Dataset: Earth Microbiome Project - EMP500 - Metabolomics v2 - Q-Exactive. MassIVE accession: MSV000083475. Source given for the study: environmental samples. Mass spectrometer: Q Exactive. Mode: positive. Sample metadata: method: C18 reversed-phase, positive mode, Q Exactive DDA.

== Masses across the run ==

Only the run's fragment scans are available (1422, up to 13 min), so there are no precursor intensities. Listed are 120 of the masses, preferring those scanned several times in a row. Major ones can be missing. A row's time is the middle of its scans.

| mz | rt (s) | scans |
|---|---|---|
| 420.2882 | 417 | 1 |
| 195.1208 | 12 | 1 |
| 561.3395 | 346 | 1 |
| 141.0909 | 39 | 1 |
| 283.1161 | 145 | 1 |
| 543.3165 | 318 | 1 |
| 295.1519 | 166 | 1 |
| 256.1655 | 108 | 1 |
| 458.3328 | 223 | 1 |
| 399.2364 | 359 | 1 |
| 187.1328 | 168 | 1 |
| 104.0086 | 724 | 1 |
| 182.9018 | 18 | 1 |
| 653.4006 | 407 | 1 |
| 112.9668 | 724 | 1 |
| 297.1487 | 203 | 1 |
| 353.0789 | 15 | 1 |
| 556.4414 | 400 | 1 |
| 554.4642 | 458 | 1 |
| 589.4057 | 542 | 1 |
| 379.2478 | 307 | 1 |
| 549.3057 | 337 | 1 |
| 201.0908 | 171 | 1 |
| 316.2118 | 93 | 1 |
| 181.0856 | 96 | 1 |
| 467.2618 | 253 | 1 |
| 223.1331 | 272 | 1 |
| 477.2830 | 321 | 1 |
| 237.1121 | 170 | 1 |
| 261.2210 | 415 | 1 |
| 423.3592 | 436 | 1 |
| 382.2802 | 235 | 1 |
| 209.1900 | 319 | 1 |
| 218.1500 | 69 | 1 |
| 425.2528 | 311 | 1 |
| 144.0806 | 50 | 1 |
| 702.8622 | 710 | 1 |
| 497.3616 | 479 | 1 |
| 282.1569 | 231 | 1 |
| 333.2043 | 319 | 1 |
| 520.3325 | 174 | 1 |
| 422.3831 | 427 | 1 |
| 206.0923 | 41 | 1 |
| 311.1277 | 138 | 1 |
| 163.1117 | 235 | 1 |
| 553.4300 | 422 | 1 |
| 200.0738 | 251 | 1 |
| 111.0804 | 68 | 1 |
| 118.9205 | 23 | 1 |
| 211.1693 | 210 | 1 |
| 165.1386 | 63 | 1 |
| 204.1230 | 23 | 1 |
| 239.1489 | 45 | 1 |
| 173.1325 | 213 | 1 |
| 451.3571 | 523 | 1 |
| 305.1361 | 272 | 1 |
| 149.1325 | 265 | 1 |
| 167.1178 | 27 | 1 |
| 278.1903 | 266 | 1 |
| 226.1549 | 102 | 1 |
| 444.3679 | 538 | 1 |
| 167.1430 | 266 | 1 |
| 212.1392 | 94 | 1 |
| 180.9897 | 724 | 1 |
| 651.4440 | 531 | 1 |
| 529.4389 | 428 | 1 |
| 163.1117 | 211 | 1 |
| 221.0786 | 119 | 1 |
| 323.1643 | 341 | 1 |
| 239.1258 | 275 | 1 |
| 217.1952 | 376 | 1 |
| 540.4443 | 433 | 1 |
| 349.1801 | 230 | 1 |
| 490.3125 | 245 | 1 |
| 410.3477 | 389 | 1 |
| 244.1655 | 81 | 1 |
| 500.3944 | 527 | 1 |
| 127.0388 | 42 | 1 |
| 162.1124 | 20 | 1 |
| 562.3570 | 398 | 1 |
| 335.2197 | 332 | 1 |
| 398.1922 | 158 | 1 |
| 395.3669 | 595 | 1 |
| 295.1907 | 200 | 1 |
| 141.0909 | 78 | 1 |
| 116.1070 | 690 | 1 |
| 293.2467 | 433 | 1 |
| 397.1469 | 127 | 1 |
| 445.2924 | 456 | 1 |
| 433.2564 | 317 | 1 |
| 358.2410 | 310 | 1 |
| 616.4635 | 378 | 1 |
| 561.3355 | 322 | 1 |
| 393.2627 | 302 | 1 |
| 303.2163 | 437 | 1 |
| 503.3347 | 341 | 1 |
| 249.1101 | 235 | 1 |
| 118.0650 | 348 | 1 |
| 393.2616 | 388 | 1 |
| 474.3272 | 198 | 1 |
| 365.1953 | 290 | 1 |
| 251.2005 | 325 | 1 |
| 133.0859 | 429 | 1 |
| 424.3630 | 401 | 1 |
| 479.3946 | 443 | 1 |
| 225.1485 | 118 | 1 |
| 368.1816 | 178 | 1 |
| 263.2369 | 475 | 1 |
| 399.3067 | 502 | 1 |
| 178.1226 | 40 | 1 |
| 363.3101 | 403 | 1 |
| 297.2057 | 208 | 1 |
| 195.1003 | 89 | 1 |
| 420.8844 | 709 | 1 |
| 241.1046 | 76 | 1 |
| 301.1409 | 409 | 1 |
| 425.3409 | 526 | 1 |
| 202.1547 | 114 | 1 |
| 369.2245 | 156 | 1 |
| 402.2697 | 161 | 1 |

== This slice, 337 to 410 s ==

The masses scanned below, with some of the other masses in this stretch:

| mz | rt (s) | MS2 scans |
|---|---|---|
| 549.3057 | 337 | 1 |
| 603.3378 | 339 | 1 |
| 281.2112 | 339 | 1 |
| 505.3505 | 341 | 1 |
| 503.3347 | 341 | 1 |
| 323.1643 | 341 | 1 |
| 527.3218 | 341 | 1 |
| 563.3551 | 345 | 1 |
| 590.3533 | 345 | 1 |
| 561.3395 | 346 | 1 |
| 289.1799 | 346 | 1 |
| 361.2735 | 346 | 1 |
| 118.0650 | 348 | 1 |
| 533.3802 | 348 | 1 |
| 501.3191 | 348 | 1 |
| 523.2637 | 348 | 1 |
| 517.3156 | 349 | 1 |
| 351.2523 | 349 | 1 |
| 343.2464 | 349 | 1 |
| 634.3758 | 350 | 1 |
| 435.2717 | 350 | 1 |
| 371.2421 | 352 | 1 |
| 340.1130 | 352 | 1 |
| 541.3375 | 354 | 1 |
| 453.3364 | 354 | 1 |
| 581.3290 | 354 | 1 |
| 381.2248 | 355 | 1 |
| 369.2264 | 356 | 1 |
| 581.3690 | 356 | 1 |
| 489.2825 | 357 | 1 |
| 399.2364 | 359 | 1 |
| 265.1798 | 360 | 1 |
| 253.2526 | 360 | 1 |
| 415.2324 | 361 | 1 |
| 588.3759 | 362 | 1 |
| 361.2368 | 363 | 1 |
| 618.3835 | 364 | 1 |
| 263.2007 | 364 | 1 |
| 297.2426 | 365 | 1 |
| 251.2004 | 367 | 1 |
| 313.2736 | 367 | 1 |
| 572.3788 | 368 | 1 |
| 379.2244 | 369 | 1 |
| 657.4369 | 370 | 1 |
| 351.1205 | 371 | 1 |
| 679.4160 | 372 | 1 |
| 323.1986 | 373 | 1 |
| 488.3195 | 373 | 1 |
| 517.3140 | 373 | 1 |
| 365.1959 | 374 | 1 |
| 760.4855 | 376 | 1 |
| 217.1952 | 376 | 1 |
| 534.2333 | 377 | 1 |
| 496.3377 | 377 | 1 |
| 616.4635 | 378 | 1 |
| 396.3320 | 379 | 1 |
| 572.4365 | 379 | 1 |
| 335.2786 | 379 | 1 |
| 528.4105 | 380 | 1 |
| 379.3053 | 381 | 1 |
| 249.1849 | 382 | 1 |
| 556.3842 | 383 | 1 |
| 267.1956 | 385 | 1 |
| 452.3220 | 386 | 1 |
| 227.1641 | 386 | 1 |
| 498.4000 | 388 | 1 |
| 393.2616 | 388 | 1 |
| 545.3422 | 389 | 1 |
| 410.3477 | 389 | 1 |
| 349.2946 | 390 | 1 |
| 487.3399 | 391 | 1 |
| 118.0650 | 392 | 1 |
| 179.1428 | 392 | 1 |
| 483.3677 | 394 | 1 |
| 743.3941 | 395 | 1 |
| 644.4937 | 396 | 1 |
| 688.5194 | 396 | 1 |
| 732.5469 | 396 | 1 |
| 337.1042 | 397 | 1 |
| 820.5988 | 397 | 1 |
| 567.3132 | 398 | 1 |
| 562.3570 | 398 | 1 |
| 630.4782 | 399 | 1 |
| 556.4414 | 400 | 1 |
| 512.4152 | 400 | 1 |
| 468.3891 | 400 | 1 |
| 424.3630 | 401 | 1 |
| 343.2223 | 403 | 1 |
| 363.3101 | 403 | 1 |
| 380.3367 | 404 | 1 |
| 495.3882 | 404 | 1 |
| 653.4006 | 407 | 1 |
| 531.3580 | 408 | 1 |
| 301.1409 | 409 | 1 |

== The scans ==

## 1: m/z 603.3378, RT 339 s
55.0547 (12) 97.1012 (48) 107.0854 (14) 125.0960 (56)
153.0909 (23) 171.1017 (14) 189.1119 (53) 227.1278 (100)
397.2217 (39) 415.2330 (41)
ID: The ion is C30H51O12+. (p = 0.97).
Peaks: m/z 55.0547 C4H7+; m/z 97.1012 C7H13+; m/z 107.0854 C8H11+; m/z 125.0960 C8H13O+; m/z 153.0909 C9H13O2+; m/z 171.1017 C9H15O3+; m/z 189.1119 C9H17O4+; m/z 227.1278 C12H19O4+; m/z 397.2217 C21H33O7+; m/z 415.2330 C21H35O8+ loss of C9H16O4

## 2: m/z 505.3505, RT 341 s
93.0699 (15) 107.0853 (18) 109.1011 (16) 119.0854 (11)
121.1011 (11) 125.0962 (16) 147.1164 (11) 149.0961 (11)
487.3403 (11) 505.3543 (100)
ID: The ion is C30H49O6+. This ion alone may not settle the call. (p = 0.94).
Peaks: m/z 93.0699 C7H9+; m/z 107.0853 C8H11+; m/z 109.1011 C8H13+; m/z 119.0854 C9H11+; m/z 121.1011 C9H13+; m/z 125.0962 C8H13O+; m/z 147.1164 C11H15+; m/z 149.0961 C10H13O+; m/z 487.3403 C30H47O5+ loss of H2O; m/z 505.3543 C30H49O6+ (precursor)

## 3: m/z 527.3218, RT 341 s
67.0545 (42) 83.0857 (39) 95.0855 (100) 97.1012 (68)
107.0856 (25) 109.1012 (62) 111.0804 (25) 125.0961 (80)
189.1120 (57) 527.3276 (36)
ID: Likely formula C29H42N4O5 ([M+H]+, ion C29H43N4O5+). A better scan would help confirm this. (p = 0.71).
Peaks: m/z 67.0545 C5H7+; m/z 83.0857 C6H11+; m/z 95.0855 C7H11+; m/z 97.1012 C7H13+; m/z 107.0856 C8H11+; m/z 109.1012 C8H13+; m/z 111.0804 C7H11O+; m/z 125.0961 C8H13O+; m/z 189.1120 C9H17O4+; m/z 527.3276 C29H43N4O5+ (precursor)

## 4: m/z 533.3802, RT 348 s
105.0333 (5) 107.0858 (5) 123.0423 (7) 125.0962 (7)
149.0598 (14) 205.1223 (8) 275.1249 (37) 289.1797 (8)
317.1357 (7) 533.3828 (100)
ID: Best ion formula, uncertain: C30H54NaO6+. A better scan would help confirm this. (p = 0.55).
Peaks: m/z 105.0333 C7H5O+; m/z 107.0858 C8H11+; m/z 123.0423 C5H8NaO2+; m/z 125.0962 C8H13O+; m/z 149.0598 C9H9O2+; m/z 205.1223 C13H17O2+; m/z 275.1249 C14H20NaO4+; m/z 289.1797 C18H25O3+; m/z 533.3828 C30H54NaO6+ (precursor)

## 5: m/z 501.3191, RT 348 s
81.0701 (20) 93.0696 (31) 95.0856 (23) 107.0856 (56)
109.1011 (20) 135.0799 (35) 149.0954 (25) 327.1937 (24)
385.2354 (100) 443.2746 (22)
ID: Small ions: 109.1011 C8H13+, 107.0856 C8H11+, 95.0856 C7H11+, 93.0696 C7H9+, 81.0701 C6H9+.

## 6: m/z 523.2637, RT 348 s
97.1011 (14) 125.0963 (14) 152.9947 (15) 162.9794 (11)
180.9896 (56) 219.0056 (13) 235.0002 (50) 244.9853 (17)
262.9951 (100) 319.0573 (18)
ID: Best ion formula, uncertain: C22H45NaO10P+. This ion alone may not settle the call. (p = 0.79).
Peaks: m/z 97.1011 C7H13+; m/z 125.0963 C8H13O+; m/z 162.9794 C4H4O5P+

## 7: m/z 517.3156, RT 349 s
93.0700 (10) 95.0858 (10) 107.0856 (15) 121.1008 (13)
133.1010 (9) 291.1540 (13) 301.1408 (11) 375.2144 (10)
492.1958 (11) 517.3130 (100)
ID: Best ion formula, uncertain: C30H45O7+. (p = 0.85).
Chance of each structure for C30H44O7 [M+H]+: Saponaceolide F, C=C1CCC(CC=C2CCC3(OC2)OC2(O)CCC3(C)OC2(C)C)C(C)(C)C1CC=C1C(=O)OCC1O, p=13%; something else, p=87%
Peaks: m/z 93.0700 C7H9+; m/z 95.0858 C7H11+; m/z 107.0856 C8H11+; m/z 121.1008 C9H13+; m/z 133.1010 C10H13+; m/z 517.3130 C30H45O7+ (precursor)

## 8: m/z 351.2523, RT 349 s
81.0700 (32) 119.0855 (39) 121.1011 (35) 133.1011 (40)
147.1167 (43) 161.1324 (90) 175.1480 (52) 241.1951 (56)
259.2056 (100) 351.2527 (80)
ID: Probably MG 18:4, C21H34O4, as [M+H]+. (p = 0.72).
Peaks: m/z 81.0700 C6H9+; m/z 119.0855 C9H11+; m/z 121.1011 C9H13+; m/z 133.1011 C10H13+; m/z 147.1167 C11H15+; m/z 161.1324 C12H17+ loss of C9H18O4; m/z 175.1480 C13H19+ loss of C8H16O4; m/z 241.1951 C18H25+; m/z 259.2056 C18H27O+ loss of C3H8O3; m/z 351.2527 C21H35O4+ (precursor)

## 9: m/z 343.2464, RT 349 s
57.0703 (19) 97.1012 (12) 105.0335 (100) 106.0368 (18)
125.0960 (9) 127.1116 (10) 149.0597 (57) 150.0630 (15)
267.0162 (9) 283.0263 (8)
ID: Small ions: 127.1116 C8H15O+, 125.0960 C8H13O+, 97.1012 C7H13+, 57.0703 C4H9+.

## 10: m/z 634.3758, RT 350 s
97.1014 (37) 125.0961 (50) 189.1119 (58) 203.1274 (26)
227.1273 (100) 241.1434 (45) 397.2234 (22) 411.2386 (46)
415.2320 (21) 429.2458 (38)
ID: Small ions: 125.0961 C8H13O+, 97.1014 C7H13+.

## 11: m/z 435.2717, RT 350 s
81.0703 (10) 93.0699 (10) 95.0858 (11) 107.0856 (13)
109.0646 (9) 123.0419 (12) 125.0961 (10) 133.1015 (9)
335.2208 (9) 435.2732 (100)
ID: Likely formula C23H40O6 ([M+Na]+, ion C23H40NaO6+). This ion alone may not settle the call. (p = 0.77).
Peaks: m/z 81.0703 C6H9+; m/z 93.0699 C7H9+; m/z 95.0858 C7H11+; m/z 107.0856 C8H11+; m/z 109.0646 C7H9O+; m/z 123.0419 C5H8NaO2+; m/z 125.0961 C8H13O+; m/z 133.1015 C10H13+; m/z 335.2208 C20H31O4+; m/z 435.2732 C23H40NaO6+ (precursor)

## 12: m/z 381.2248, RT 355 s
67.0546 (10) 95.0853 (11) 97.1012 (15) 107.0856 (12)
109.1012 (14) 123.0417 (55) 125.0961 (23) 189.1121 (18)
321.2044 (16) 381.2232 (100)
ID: The ion is C19H34NaO6+. This ion alone may not settle the call. (p = 0.91).
Peaks: m/z 67.0546 C5H7+; m/z 95.0853 C7H11+; m/z 97.1012 C7H13+; m/z 107.0856 C8H11+; m/z 109.1012 C8H13+; m/z 123.0417 C5H8NaO2+; m/z 125.0961 C8H13O+; m/z 189.1121 C9H17O4+ loss of C10H17NaO2; m/z 321.2044 C17H30NaO4+ loss of C2H4O2; m/z 381.2232 C19H34NaO6+ (precursor)

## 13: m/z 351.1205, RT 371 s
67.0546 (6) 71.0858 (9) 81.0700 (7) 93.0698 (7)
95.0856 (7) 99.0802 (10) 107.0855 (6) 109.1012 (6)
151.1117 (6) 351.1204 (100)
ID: Likely formula C19H20O5 ([M+Na]+, ion C19H20NaO5+). This ion alone may not settle the call. (p = 0.89).
Peaks: m/z 67.0546 C5H7+; m/z 71.0858 C5H11+; m/z 81.0700 C6H9+; m/z 93.0698 C7H9+; m/z 95.0856 C7H11+; m/z 99.0802 C6H11O+; m/z 107.0855 C8H11+; m/z 109.1012 C8H13+; m/z 151.1117 C10H15O+; m/z 351.1204 C19H20NaO5+ (precursor)

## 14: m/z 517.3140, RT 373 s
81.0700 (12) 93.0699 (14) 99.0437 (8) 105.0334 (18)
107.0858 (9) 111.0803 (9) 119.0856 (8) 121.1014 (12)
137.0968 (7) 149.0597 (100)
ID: Small ions: 121.1014 C9H13+, 119.0856 C9H11+, 111.0803 C7H11O+, 107.0858 C8H11+, 99.0437 C5H7O2+, 93.0699 C7H9+, 81.0700 C6H9+.

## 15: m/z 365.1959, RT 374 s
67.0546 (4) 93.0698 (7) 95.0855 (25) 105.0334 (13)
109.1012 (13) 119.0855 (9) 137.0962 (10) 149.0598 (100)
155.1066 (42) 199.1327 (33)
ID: Likely formula C20H28O6 ([M+H]+, ion C20H29O6+). (p = 0.90). Likely class: Benzene and substituted derivatives.
Peaks: m/z 67.0546 C5H7+; m/z 93.0698 C7H9+; m/z 95.0855 C7H11+; m/z 105.0334 C7H5O+; m/z 109.1012 C8H13+; m/z 119.0855 C9H11+; m/z 137.0962 C9H13O+; m/z 149.0598 C9H9O2+; m/z 155.1066 C9H15O2+; m/z 199.1327 C11H19O3+ loss of C9H10O3

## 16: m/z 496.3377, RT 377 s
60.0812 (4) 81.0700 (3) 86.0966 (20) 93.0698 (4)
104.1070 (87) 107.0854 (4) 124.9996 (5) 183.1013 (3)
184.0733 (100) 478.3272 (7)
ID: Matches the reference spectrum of LPC 16:0: C24H51NO7P, ion [M]+. Class: lysophosphatidylcholine.
Peaks: m/z 60.0812 C3H10N+; m/z 86.0966 C5H12N+; m/z 104.1070 C5H14NO+; m/z 124.9996 C2H6O4P+; m/z 184.0733 C5H15NO4P+

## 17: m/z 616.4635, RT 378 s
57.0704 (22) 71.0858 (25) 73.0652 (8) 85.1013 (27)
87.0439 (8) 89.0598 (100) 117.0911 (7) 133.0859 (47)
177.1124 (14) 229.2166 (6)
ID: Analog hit: Polidocanol | CCCCCCCCCCCCOCCOCCOCCOCCOCCOCCOCCOCCOCCO | [M+NH4]+ | delta +15.9949 | +O. Likely C30H62O11, observed as [M+NH4]+. Probably an extra oxygen (hydroxylated or oxidized form); the site is not known. The link is tentative.
Peaks: m/z 57.0704 C4H9+; m/z 71.0858 C5H11+; m/z 73.0652 C4H9O+; m/z 85.1013 C6H13+; m/z 87.0439 C4H7O2+; m/z 89.0598 C4H9O2+; m/z 117.0911 C6H13O2+; m/z 133.0859 C6H13O3+; m/z 177.1124 C8H17O4+; m/z 229.2166 C14H29O2+

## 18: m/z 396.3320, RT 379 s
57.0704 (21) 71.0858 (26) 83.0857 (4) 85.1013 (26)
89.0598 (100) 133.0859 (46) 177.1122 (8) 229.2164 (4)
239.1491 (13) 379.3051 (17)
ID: Tentatively 2-[2-[2-[2-(2-decoxyethoxy)ethoxy]ethoxy]ethoxy]ethanol, CCCCCCCCCCOCCOCCOCCOCCOCCO or a related isomer (C20H42O6, [M+NH4]+). (p = 0.53). Likely class: Organooxygen compounds.
Peaks: m/z 57.0704 C4H9+; m/z 71.0858 C5H11+; m/z 85.1013 C6H13+; m/z 89.0598 C4H9O2+; m/z 133.0859 C6H13O3+; m/z 177.1122 C8H17O4+; m/z 239.1491 C10H23O6+ loss of C10H23N; m/z 379.3051 C20H43O6+ loss of NH3

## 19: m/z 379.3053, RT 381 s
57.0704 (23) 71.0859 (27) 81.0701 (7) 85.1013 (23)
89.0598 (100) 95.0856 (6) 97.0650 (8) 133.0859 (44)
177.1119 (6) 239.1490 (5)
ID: Appears at about the same time as scan 18, and the two masses fit one molecule, C20H42O6, as [M+NH4]+ there and [M+H]+ here. That would make the ion C20H43O6+.
Peaks: m/z 57.0704 C4H9+; m/z 71.0859 C5H11+; m/z 81.0701 C6H9+; m/z 85.1013 C6H13+; m/z 89.0598 C4H9O2+; m/z 95.0856 C7H11+; m/z 97.0650 C6H9O+; m/z 133.0859 C6H13O3+; m/z 177.1119 C8H17O4+; m/z 239.1490 C10H23O6+ loss of C10H20

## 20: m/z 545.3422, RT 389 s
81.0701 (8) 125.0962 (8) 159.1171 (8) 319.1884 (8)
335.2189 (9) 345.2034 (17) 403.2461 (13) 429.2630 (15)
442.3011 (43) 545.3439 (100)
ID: Small ions: 159.1171 C12H15+, 125.0962 C8H13O+, 81.0701 C6H9+.

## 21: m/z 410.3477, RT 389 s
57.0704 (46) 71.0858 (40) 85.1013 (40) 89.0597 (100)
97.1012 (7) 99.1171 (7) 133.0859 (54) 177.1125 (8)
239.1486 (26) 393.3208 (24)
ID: Tentatively 2-[2-[2-[2-(2-undecoxyethoxy)ethoxy]ethoxy]ethoxy]ethanol, CCCCCCCCCCCOCCOCCOCCOCCOCCO or a related isomer (C21H44O6, [M+NH4]+). (p = 0.57). Likely class: Organooxygen compounds.
Peaks: m/z 57.0704 C4H9+; m/z 71.0858 C5H11+; m/z 85.1013 C6H13+; m/z 97.1012 C7H13+; m/z 99.1171 C7H15+; m/z 239.1486 C10H23O6+ loss of C11H25N; m/z 393.3208 C21H45O6+ loss of NH3

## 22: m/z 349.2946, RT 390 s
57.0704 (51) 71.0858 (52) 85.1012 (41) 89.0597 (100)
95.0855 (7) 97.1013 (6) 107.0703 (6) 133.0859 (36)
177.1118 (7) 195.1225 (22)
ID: Likely 2-[2-[2-(2-undecoxyethoxy)ethoxy]ethoxy]ethanol, CCCCCCCCCCCOCCOCCOCCOCCO or a close isomer (C19H40O5, [M+H]+). (p = 0.71). Likely class: Organooxygen compounds.
Peaks: m/z 57.0704 C4H9+; m/z 71.0858 C5H11+; m/z 85.1012 C6H13+; m/z 95.0855 C7H11+; m/z 97.1013 C7H13+; m/z 107.0703 C4H11O3+; m/z 195.1225 C8H19O5+ loss of C11H22

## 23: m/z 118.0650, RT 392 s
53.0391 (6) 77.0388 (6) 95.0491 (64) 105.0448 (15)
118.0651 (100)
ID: Best ion formula, uncertain: C8H8N+.

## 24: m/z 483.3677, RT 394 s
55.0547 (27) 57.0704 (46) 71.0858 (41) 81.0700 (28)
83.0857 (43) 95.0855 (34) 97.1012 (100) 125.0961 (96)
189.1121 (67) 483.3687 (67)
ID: Ranked ion formulas (unconfirmed): C28H51O6+, score 0.81. Top candidate: [M+H]+ of C28H50O6. Under C28H51O6+: peaks explained: 189.1121 C9H17O4+, 125.0961 C8H13O+, 97.1012 C7H13+, 95.0855 C7H11+, 83.0857 C6H11+, 81.0700 C6H9+, 71.0858 C5H11+, 57.0704 C4H9+, 55.0547 C4H7+.

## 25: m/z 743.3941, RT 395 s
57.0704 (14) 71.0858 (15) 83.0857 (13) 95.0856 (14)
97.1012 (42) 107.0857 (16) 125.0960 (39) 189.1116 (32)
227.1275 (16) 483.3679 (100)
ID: Tentatively the lipid PI 25:1;O2 (C34H63O15P, [M+H]+). (p = 0.63).
Peaks: m/z 57.0704 C4H9+; m/z 71.0858 C5H11+; m/z 83.0857 C6H11+; m/z 95.0856 C7H11+; m/z 97.1012 C7H13+; m/z 107.0857 C8H11+; m/z 125.0960 C8H13O+; m/z 189.1116 C9H17O4+; m/z 227.1275 C12H19O4+; m/z 483.3679 C28H51O6+

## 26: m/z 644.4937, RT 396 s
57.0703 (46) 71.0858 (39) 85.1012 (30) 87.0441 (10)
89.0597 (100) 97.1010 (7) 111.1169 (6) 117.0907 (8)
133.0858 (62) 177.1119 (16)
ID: Tentatively CCCCCCCCCCCCOCCOCCOCCOCCOCCOCCOCCOCCOCCOCCO or a related isomer (C32H66O11, [M+NH4]+). (p = 0.54). Likely class: Organooxygen compounds.
Peaks: m/z 57.0703 C4H9+; m/z 71.0858 C5H11+; m/z 85.1012 C6H13+; m/z 87.0441 C4H7O2+; m/z 89.0597 C4H9O2+; m/z 97.1010 C7H13+; m/z 111.1169 C8H15+; m/z 117.0907 C6H13O2+; m/z 133.0858 C6H13O3+; m/z 177.1119 C8H17O4+

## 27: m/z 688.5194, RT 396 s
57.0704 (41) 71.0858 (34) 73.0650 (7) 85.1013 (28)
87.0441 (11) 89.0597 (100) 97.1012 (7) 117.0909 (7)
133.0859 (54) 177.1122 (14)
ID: Tentatively CCCCCCCCCCCCOCCOCCOCCOCCOCCOCCOCCOCCOCCOCCOCCO or a related isomer (C34H70O12, [M+NH4]+). (p = 0.57). Likely class: Organooxygen compounds.
Peaks: m/z 57.0704 C4H9+; m/z 71.0858 C5H11+; m/z 73.0650 C4H9O+; m/z 85.1013 C6H13+; m/z 87.0441 C4H7O2+; m/z 89.0597 C4H9O2+; m/z 97.1012 C7H13+; m/z 117.0909 C6H13O2+; m/z 133.0859 C6H13O3+; m/z 177.1122 C8H17O4+

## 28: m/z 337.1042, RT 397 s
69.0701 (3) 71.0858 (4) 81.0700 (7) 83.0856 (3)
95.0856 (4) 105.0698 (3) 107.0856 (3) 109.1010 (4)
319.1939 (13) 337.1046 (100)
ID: Best ion formula, uncertain: C18H18NaO5+. (p = 0.62).
Peaks: m/z 69.0701 C5H9+; m/z 71.0858 C5H11+; m/z 81.0700 C6H9+; m/z 83.0856 C6H11+; m/z 95.0856 C7H11+; m/z 105.0698 C8H9+; m/z 107.0856 C8H11+; m/z 109.1010 C8H13+; m/z 337.1046 C18H18NaO5+ (precursor)

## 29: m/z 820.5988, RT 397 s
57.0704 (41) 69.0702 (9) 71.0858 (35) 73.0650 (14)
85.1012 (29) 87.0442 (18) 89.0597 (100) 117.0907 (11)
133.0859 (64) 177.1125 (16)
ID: Likely formula C40H82O15 ([M+NH4]+, ion C40H86NO15+). (p = 0.87).
Peaks: m/z 57.0704 C4H9+; m/z 69.0702 C5H9+; m/z 71.0858 C5H11+; m/z 73.0650 C4H9O+; m/z 85.1012 C6H13+; m/z 87.0442 C4H7O2+; m/z 89.0597 C4H9O2+; m/z 117.0907 C6H13O2+; m/z 133.0859 C6H13O3+; m/z 177.1125 C8H17O4+

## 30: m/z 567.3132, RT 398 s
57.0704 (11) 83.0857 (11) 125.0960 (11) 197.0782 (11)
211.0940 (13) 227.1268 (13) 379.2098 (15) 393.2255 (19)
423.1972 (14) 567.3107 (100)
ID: Best ion formula, uncertain: C28H48NaO10+.
Peaks: m/z 57.0704 C4H9+; m/z 83.0857 C6H11+; m/z 125.0960 C8H13O+; m/z 197.0782 C8H14NaO4+; m/z 211.0940 C9H16NaO4+; m/z 227.1268 C12H19O4+; m/z 379.2098 C19H32NaO6+ loss of C9H16O4; m/z 393.2255 C20H34NaO6+ loss of C8H14O4; m/z 567.3107 C28H48NaO10+ (precursor)

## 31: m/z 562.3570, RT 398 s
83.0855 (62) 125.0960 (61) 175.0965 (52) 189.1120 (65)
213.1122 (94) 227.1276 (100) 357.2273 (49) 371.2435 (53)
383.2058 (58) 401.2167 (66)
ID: Best ion formula, uncertain: C28H52NO10+.
Peaks: m/z 83.0855 C6H11+; m/z 125.0960 C8H13O+; m/z 175.0965 C8H15O4+; m/z 189.1120 C9H17O4+; m/z 213.1122 C11H17O4+; m/z 227.1276 C12H19O4+; m/z 357.2273 C19H33O6+; m/z 371.2435 C20H35O6+ loss of C8H17NO4; m/z 401.2167 C20H33O8+ loss of C8H19NO2

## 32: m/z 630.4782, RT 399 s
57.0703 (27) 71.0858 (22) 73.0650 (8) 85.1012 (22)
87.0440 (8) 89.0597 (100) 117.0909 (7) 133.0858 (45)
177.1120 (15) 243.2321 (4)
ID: Tentatively CCCCCCCCCCCOCCOCCOCCOCCOCCOCCOCCOCCOCCOCCO or a related isomer (C31H64O11, [M+NH4]+). (p = 0.61). Likely class: Organooxygen compounds.
Peaks: m/z 57.0703 C4H9+; m/z 71.0858 C5H11+; m/z 73.0650 C4H9O+; m/z 85.1012 C6H13+; m/z 87.0440 C4H7O2+; m/z 89.0597 C4H9O2+; m/z 117.0909 C6H13O2+; m/z 133.0858 C6H13O3+; m/z 177.1120 C8H17O4+

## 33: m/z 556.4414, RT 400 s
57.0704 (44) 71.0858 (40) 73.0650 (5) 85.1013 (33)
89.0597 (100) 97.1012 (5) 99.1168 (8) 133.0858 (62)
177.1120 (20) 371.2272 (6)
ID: Likely Octaethylene glycol monododecyl ether, CCCCCCCCCCCCOCCOCCOCCOCCOCCOCCOCCOCCO or a close isomer (C28H58O9, [M+NH4]+). (p = 0.74). Likely class: Organooxygen compounds.
Peaks: m/z 57.0704 C4H9+; m/z 71.0858 C5H11+; m/z 73.0650 C4H9O+; m/z 85.1013 C6H13+; m/z 89.0597 C4H9O2+; m/z 97.1012 C7H13+; m/z 99.1168 C7H15+; m/z 133.0858 C6H13O3+; m/z 177.1120 C8H17O4+; m/z 371.2272 C16H35O9+ loss of C12H27N

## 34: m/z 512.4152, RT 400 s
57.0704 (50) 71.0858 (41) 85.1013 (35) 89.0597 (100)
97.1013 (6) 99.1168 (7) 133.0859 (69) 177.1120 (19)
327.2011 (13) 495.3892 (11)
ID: Tentatively Dodecylheptaglycol, CCCCCCCCCCCCOCCOCCOCCOCCOCCOCCOCCO or a related isomer (C26H54O8, [M+NH4]+). (p = 0.54). Likely class: Organooxygen compounds.
Peaks: m/z 57.0704 C4H9+; m/z 71.0858 C5H11+; m/z 85.1013 C6H13+; m/z 89.0597 C4H9O2+; m/z 97.1013 C7H13+; m/z 99.1168 C7H15+; m/z 133.0859 C6H13O3+; m/z 177.1120 C8H17O4+; m/z 327.2011 C14H31O8+ loss of C12H27N; m/z 495.3892 C26H55O8+ loss of NH3

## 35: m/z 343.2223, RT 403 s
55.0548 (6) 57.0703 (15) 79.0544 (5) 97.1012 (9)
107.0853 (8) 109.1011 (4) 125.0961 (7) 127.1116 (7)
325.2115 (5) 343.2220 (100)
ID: C17H31N2O5+ fits the precursor's mass; [M+H]+ of C17H30N2O5. Structure not assigned.
Peaks: m/z 55.0548 C4H7+; m/z 57.0703 C4H9+; m/z 79.0544 C6H7+; m/z 97.1012 C7H13+; m/z 107.0853 C8H11+; m/z 109.1011 C8H13+; m/z 125.0961 C8H13O+; m/z 127.1116 C8H15O+; m/z 325.2115 C17H29N2O4+ loss of H2O; m/z 343.2220 C17H31N2O5+ (precursor)

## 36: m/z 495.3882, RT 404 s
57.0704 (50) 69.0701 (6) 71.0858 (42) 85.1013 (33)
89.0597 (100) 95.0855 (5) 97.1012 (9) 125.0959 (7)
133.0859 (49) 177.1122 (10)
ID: Comes out with scan 34, and together they fit one molecule, C26H54O8, as [M+NH4]+ there and [M+H]+ here. So this ion is probably C26H55O8+.
Peaks: m/z 57.0704 C4H9+; m/z 69.0701 C5H9+; m/z 71.0858 C5H11+; m/z 85.1013 C6H13+; m/z 89.0597 C4H9O2+; m/z 95.0855 C7H11+; m/z 97.1012 C7H13+; m/z 125.0959 C8H13O+; m/z 133.0859 C6H13O3+; m/z 177.1122 C8H17O4+

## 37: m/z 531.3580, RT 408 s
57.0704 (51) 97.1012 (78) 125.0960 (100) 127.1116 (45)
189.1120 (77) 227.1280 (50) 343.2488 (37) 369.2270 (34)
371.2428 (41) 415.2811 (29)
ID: Small ions: 127.1116 C8H15O+, 125.0960 C8H13O+, 97.1012 C7H13+.

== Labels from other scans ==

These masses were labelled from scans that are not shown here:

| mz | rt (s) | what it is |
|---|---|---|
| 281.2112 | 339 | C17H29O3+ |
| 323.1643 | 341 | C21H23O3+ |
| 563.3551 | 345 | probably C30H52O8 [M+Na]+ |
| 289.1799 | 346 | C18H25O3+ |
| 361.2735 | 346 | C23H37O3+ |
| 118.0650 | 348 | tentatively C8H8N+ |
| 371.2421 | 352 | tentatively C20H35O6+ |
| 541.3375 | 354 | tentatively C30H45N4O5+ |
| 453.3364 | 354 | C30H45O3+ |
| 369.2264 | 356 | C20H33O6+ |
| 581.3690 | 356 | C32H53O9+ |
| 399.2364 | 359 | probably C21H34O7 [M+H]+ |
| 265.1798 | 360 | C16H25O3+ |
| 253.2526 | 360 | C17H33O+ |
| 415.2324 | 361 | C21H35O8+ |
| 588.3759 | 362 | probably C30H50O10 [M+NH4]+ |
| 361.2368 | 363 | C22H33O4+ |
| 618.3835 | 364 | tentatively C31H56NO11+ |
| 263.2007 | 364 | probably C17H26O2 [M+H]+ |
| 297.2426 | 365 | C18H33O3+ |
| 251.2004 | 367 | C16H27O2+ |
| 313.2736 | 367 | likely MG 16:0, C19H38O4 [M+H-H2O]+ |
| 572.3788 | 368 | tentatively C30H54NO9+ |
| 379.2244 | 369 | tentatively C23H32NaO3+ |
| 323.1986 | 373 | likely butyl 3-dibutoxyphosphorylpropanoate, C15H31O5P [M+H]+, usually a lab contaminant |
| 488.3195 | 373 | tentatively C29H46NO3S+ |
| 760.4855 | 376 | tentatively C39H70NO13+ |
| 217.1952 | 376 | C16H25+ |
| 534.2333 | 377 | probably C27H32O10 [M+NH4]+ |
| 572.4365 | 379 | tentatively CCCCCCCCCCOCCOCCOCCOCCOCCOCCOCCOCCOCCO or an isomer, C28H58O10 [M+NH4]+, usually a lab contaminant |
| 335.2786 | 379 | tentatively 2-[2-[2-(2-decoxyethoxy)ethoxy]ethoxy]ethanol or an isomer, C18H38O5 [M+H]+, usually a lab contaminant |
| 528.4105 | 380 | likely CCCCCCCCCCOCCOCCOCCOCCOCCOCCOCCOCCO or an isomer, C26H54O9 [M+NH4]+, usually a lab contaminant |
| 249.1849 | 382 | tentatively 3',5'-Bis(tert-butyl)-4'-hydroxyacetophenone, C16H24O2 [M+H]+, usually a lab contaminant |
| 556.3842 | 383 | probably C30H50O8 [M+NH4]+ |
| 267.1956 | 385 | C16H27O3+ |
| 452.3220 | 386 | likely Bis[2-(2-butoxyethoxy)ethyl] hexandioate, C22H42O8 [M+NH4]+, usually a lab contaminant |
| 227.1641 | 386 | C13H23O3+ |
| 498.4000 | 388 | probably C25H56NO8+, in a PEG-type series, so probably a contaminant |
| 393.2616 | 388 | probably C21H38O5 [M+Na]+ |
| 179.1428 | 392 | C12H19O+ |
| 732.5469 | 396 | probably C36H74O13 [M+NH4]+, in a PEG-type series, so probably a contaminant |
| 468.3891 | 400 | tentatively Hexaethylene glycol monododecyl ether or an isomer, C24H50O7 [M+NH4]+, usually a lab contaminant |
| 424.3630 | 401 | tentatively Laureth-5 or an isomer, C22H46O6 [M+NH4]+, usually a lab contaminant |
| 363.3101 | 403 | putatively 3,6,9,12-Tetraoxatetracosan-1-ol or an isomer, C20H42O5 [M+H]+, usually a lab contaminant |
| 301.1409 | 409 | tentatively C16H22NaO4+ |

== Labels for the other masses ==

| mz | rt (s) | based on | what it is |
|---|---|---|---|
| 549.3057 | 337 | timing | probably [M+Na]+ of the molecule that gives 527.3218 (C29H42N4O5) |
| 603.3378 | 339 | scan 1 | C30H51O12+ |
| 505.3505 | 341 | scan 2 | probably C30H49O6+ |
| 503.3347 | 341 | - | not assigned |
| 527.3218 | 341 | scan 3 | probably C29H42N4O5 [M+H]+ |
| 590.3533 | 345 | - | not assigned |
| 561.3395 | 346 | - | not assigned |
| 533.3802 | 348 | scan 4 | tentatively C30H54NaO6+ |
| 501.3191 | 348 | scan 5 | not assigned |
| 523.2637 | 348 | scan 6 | tentatively C22H45NaO10P+ |
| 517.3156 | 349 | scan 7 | tentatively C30H45O7+ |
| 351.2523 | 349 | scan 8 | likely MG 18:4, C21H34O4 [M+H]+ |
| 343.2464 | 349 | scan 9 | not assigned |
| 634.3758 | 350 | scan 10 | not assigned |
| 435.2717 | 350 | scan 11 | probably C23H40O6 [M+Na]+ |
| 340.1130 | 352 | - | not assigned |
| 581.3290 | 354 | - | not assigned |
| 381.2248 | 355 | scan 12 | probably C19H34NaO6+ |
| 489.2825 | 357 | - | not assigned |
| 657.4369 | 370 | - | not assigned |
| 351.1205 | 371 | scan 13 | probably C19H20O5 [M+Na]+ |
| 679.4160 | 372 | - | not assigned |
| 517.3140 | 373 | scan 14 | not assigned |
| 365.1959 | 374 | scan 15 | probably C20H28O6 [M+H]+ |
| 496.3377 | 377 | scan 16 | putatively LPC 16:0, C24H51NO7P [M]+ |
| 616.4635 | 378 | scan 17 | probably C30H62O11 [M+NH4]+, in a PEG-type series, so probably a contaminant |
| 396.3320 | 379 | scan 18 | tentatively 2-[2-[2-[2-(2-decoxyethoxy)ethoxy]ethoxy]ethoxy]ethanol or an isomer, C20H42O6 [M+NH4]+, usually a lab contaminant |
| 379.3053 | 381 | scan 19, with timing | probably [M+H]+ of the molecule that gives 396.3320 (C20H42O6), usually a lab contaminant |
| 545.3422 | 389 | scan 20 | not assigned |
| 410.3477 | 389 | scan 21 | tentatively 2-[2-[2-[2-(2-undecoxyethoxy)ethoxy]ethoxy]ethoxy]ethanol or an isomer, C21H44O6 [M+NH4]+, usually a lab contaminant |
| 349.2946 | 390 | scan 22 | likely 2-[2-[2-(2-undecoxyethoxy)ethoxy]ethoxy]ethanol or an isomer, C19H40O5 [M+H]+, usually a lab contaminant |
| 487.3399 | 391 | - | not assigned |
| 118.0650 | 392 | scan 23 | tentatively C8H8N+ |
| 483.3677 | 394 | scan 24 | not assigned |
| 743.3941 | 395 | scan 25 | tentatively PI 25:1;O2, C34H63O15P [M+H]+ |
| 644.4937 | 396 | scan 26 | tentatively CCCCCCCCCCCCOCCOCCOCCOCCOCCOCCOCCOCCOCCOCCO or an isomer, C32H66O11 [M+NH4]+, usually a lab contaminant |
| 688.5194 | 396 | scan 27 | tentatively CCCCCCCCCCCCOCCOCCOCCOCCOCCOCCOCCOCCOCCOCCOCCO or an isomer, C34H70O12 [M+NH4]+, usually a lab contaminant |
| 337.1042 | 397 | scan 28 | tentatively C18H18NaO5+ |
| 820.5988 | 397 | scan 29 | probably C40H82O15 [M+NH4]+, in a PEG-type series, so probably a contaminant |
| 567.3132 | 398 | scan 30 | tentatively C28H48NaO10+ |
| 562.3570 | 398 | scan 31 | tentatively C28H52NO10+ |
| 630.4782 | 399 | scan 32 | tentatively CCCCCCCCCCCOCCOCCOCCOCCOCCOCCOCCOCCOCCOCCO or an isomer, C31H64O11 [M+NH4]+, usually a lab contaminant |
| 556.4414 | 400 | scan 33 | likely Octaethylene glycol monododecyl ether or an isomer, C28H58O9 [M+NH4]+, usually a lab contaminant |
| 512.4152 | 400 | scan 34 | tentatively Dodecylheptaglycol or an isomer, C26H54O8 [M+NH4]+, usually a lab contaminant |
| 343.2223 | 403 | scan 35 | probably C17H30N2O5 [M+H]+ |
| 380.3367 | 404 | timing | probably [M+NH4]+ of the molecule that gives 363.3101 (putatively 3,6,9,12-Tetraoxatetracosan-1-ol or an isomer), usually a lab contaminant |
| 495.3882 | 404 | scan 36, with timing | probably [M+H]+ of the molecule that gives 512.4152 (tentatively Dodecylheptaglycol or an isomer), usually a lab contaminant |
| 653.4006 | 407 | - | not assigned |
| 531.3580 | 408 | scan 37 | not assigned |

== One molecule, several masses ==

- At 341 s, 2 masses probably come from one molecule, C29H42N4O5: 527.3218 [M+H]+ and 549.3057 [M+Na]+.
- At 379 s, 2 masses probably come from one molecule, tentatively 2-[2-[2-[2-(2-decoxyethoxy)ethoxy]ethoxy]ethoxy]ethanol or an isomer (C20H42O6), usually a lab contaminant: 396.3320 [M+NH4]+ and 379.3053 [M+H]+.
- At 400 s, 2 masses probably come from one molecule, tentatively Dodecylheptaglycol or an isomer (C26H54O8), usually a lab contaminant: 512.4152 [M+NH4]+ and 495.3882 [M+H]+.
- At 403 s, 2 masses probably come from one molecule, putatively 3,6,9,12-Tetraoxatetracosan-1-ol or an isomer (C20H42O5), usually a lab contaminant: 363.3101 [M+H]+ and 380.3367 [M+NH4]+.